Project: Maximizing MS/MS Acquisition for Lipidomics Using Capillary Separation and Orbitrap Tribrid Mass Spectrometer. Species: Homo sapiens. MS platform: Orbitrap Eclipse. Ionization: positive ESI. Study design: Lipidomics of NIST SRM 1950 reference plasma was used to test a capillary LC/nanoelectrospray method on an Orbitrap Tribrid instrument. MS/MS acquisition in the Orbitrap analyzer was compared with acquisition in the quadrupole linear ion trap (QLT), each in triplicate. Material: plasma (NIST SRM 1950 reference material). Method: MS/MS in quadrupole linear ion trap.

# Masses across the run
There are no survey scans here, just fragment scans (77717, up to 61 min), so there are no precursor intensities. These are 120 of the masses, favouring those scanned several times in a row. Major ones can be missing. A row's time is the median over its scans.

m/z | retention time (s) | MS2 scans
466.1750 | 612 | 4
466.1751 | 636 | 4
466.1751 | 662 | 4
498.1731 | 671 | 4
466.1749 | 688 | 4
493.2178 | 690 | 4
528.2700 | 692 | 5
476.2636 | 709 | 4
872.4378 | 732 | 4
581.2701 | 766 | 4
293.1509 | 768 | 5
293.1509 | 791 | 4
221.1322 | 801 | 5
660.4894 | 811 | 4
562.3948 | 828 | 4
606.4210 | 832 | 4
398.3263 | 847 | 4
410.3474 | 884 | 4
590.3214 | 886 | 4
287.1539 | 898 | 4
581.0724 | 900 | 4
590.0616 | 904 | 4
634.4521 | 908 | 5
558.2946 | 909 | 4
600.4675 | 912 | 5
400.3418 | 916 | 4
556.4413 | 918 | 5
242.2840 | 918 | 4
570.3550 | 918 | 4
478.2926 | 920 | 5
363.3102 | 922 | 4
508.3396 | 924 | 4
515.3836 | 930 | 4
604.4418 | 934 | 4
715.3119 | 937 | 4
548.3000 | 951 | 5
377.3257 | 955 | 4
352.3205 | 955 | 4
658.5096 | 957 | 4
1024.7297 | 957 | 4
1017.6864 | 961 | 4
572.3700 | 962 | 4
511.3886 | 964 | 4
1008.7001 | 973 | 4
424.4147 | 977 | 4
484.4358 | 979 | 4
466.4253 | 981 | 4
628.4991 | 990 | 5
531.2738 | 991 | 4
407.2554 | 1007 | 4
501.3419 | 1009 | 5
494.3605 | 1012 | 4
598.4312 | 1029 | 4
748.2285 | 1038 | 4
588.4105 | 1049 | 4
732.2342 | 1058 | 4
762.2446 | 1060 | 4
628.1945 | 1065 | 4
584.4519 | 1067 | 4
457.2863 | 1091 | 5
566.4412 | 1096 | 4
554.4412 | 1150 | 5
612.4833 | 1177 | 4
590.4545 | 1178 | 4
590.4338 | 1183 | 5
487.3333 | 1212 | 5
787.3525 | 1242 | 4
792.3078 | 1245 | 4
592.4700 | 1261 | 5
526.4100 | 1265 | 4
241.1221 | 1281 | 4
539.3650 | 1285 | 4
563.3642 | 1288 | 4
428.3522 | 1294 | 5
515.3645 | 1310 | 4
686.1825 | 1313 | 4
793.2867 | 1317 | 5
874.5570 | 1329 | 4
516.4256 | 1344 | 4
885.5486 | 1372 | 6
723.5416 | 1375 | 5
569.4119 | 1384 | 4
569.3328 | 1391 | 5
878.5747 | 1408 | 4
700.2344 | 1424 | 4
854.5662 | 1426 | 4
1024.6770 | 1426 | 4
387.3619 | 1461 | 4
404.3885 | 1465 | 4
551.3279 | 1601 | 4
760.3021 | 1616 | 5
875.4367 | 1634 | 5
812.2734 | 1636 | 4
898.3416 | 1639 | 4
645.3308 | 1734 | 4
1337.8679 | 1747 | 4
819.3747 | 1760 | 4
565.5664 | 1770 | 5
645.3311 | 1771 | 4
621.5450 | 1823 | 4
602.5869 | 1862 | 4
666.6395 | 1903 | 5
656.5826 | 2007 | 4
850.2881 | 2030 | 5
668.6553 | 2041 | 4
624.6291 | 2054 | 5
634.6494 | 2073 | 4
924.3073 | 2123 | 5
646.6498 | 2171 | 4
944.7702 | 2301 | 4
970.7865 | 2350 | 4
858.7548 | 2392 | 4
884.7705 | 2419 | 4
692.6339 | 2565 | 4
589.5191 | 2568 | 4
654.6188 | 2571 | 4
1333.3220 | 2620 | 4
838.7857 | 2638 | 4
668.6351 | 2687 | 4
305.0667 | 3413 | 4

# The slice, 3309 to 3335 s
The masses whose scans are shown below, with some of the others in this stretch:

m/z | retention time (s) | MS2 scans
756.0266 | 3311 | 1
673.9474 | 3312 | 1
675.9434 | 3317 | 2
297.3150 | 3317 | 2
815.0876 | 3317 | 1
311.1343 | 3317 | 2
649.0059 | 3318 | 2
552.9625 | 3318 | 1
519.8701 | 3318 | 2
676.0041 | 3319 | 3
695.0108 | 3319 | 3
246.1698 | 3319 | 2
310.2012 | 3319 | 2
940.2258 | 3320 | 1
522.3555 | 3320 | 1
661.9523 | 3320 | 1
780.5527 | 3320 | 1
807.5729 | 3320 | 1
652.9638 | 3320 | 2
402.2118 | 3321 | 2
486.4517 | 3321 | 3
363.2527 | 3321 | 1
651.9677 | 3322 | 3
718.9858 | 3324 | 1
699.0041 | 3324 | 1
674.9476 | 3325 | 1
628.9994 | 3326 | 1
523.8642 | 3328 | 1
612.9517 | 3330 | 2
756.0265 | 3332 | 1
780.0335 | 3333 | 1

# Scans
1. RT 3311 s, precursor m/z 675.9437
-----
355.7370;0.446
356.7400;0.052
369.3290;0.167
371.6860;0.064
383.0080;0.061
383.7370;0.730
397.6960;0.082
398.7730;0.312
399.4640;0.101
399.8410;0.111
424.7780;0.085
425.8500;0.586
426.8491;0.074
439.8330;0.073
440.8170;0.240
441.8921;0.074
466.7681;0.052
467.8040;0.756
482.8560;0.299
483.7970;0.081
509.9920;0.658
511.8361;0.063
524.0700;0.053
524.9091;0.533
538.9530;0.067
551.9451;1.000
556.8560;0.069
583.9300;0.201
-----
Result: Likely inorganic or metal-containing ion.

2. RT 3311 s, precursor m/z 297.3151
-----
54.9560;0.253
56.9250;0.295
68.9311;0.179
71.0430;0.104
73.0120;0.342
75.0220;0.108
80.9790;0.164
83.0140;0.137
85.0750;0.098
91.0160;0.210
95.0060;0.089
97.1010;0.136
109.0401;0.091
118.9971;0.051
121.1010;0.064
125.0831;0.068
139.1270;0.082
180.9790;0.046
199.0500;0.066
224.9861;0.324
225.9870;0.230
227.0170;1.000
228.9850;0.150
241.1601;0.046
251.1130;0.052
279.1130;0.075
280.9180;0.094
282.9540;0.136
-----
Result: No confident formula. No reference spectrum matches.

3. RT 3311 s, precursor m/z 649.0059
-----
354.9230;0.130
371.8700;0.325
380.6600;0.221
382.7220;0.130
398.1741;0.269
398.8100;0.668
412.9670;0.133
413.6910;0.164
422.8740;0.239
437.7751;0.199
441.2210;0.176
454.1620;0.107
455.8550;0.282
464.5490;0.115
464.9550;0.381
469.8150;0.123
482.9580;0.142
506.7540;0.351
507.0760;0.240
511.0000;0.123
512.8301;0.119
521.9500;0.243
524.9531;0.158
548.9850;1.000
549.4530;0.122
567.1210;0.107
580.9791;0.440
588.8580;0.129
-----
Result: Likely inorganic or metal-containing ion.

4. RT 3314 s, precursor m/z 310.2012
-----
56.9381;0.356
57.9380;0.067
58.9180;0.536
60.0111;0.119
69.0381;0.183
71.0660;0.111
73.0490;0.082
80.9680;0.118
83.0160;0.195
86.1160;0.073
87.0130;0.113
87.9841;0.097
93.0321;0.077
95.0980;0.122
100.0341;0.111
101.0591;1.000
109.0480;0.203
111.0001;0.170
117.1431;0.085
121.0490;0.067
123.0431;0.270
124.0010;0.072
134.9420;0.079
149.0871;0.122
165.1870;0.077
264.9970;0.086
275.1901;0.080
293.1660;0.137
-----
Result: The ion is C17H28NO4+. Much of the strong signal is not assigned to this ion.

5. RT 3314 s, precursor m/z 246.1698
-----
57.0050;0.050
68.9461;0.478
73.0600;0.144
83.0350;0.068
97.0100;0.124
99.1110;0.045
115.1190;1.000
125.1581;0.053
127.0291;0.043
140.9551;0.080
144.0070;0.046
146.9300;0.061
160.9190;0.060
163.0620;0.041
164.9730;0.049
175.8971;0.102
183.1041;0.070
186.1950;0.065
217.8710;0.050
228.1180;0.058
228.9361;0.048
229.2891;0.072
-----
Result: Best ion formula, uncertain: C12H24NO4+. A better scan would help confirm this. Much of the strong signal is not assigned to this ion.

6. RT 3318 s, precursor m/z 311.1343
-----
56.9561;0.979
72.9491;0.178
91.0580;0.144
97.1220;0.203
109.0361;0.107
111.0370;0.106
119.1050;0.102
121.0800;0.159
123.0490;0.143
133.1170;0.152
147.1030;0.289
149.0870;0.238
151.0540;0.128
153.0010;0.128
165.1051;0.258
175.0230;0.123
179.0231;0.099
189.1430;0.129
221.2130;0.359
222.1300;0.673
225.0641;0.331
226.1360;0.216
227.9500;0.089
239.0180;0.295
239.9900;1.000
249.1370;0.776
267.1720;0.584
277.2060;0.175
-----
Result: Likely siloxane background ion. A better scan would help confirm this.

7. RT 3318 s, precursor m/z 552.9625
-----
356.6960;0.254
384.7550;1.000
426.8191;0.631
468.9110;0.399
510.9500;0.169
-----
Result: Likely inorganic or metal-containing ion.

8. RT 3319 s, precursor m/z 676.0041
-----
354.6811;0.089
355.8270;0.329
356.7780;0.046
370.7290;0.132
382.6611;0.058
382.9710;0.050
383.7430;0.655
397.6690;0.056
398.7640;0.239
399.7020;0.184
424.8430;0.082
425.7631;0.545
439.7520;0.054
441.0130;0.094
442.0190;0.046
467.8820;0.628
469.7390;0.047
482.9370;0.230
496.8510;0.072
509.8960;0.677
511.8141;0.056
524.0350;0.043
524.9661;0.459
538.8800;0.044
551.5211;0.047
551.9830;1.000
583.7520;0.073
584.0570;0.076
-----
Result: Likely inorganic or metal-containing ion.

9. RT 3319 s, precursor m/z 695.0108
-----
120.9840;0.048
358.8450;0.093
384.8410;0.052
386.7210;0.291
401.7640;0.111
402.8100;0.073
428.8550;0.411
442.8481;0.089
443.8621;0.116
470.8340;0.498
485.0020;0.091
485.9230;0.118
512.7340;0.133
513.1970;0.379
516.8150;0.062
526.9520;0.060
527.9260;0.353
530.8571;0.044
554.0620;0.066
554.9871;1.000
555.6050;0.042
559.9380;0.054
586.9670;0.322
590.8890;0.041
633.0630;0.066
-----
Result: Likely inorganic or metal-containing ion.

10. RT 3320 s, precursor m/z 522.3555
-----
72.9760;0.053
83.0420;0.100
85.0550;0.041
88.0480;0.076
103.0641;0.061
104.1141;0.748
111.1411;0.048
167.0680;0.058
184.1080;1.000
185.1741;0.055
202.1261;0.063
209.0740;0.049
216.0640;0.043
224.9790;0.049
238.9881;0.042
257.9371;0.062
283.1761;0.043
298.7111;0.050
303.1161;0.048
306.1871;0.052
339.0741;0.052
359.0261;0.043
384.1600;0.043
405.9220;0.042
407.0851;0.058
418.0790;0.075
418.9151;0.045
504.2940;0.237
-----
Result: Best ion formula, uncertain: C26H53NO7P+. A better scan would help confirm this.

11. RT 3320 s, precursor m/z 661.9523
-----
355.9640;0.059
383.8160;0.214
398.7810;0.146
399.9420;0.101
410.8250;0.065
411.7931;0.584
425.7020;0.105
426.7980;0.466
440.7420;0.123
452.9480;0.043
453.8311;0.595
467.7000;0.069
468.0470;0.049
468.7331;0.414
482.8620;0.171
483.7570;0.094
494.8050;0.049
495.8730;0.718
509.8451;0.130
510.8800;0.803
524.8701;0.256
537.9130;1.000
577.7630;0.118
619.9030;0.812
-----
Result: Likely inorganic or metal-containing ion.

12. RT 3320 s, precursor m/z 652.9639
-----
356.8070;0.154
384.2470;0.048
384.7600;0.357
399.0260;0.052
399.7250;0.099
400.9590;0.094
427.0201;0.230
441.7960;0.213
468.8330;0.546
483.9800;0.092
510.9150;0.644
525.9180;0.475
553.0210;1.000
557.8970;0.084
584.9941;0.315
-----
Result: Likely inorganic or metal-containing ion.

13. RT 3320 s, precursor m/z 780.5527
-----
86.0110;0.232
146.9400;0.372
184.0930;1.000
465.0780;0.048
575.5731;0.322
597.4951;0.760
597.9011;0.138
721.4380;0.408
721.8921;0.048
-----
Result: Best ion formula, uncertain: C44H79NO8P+.

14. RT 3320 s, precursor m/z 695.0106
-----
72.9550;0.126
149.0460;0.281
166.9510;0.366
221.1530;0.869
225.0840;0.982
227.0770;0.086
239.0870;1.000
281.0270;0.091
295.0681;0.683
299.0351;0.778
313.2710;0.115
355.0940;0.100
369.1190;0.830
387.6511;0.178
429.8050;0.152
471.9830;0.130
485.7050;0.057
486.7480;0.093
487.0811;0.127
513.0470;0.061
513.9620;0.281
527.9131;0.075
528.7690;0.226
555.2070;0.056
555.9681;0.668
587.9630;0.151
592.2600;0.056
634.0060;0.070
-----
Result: Likely inorganic or metal-containing ion. A better scan would help confirm this.

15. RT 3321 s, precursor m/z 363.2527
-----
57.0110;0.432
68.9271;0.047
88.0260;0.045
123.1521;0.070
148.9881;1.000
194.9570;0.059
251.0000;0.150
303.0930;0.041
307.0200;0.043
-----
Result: Best ion formula, uncertain: C22H35O4+. Much of the strong signal is not assigned to this ion.

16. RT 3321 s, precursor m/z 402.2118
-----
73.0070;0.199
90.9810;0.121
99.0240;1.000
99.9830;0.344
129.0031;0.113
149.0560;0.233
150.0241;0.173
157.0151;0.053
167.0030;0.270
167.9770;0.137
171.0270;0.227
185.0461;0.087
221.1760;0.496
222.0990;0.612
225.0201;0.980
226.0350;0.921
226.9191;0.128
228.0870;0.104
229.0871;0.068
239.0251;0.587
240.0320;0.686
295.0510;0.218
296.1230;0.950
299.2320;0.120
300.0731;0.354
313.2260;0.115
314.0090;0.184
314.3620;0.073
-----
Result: Likely siloxane background ion. A better scan would help confirm this.

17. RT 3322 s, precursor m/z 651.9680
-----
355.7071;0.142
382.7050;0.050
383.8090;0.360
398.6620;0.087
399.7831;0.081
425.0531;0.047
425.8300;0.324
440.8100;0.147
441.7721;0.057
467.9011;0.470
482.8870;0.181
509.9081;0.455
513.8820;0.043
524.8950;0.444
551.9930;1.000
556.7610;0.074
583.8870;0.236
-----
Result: Likely inorganic or metal-containing ion.

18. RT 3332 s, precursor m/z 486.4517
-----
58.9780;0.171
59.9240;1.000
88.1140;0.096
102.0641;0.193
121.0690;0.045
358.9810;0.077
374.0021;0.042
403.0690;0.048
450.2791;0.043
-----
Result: Best ion formula, uncertain: C29H60NO4+. Much of the strong signal is not assigned to this ion.

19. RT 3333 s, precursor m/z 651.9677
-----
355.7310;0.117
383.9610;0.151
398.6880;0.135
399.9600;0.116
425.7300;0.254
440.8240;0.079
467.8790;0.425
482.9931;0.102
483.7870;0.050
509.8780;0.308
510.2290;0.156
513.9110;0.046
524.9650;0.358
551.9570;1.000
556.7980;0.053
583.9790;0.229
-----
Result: Likely inorganic or metal-containing ion.

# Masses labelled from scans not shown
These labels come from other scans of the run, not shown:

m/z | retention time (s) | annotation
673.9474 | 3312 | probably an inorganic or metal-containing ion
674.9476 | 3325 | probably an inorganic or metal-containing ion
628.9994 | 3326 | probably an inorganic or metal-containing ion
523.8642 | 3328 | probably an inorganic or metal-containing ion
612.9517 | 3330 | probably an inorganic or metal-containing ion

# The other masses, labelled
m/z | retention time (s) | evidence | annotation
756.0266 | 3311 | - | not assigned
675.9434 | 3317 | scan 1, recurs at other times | probably an inorganic or metal-containing ion (perhaps background, or a peak's tail)
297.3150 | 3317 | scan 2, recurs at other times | not assigned (perhaps background, or a peak's tail)
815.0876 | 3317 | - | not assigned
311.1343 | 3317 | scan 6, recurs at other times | probably a siloxane background ion (perhaps background, or a peak's tail)
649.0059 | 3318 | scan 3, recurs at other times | probably an inorganic or metal-containing ion (perhaps background, or a peak's tail)
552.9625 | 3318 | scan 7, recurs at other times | probably an inorganic or metal-containing ion (perhaps background, or a peak's tail)
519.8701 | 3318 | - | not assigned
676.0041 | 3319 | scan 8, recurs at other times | probably an inorganic or metal-containing ion (perhaps background, or a peak's tail)
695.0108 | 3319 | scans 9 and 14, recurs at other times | probably an inorganic or metal-containing ion (perhaps background, or a peak's tail)
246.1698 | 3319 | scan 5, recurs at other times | tentatively C12H24NO4+ (the spectrum may be mixed) (perhaps background, or a peak's tail)
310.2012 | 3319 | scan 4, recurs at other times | probably C17H28NO4+ (the spectrum may be mixed) (perhaps background, or a peak's tail)
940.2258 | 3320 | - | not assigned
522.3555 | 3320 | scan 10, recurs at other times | tentatively C26H53NO7P+ (perhaps background, or a peak's tail)
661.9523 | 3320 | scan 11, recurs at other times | probably an inorganic or metal-containing ion (perhaps background, or a peak's tail)
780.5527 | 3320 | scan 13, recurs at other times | tentatively C44H79NO8P+ (perhaps background, or a peak's tail)
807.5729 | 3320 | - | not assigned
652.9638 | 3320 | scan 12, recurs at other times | probably an inorganic or metal-containing ion (perhaps background, or a peak's tail)
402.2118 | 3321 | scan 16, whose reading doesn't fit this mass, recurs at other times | not assigned (perhaps background, or a peak's tail)
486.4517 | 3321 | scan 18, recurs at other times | tentatively C29H60NO4+ (the spectrum may be mixed) (perhaps background, or a peak's tail)
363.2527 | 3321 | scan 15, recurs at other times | tentatively C22H35O4+ (the spectrum may be mixed) (perhaps background, or a peak's tail)
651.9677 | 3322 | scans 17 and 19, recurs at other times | probably an inorganic or metal-containing ion (perhaps background, or a peak's tail)
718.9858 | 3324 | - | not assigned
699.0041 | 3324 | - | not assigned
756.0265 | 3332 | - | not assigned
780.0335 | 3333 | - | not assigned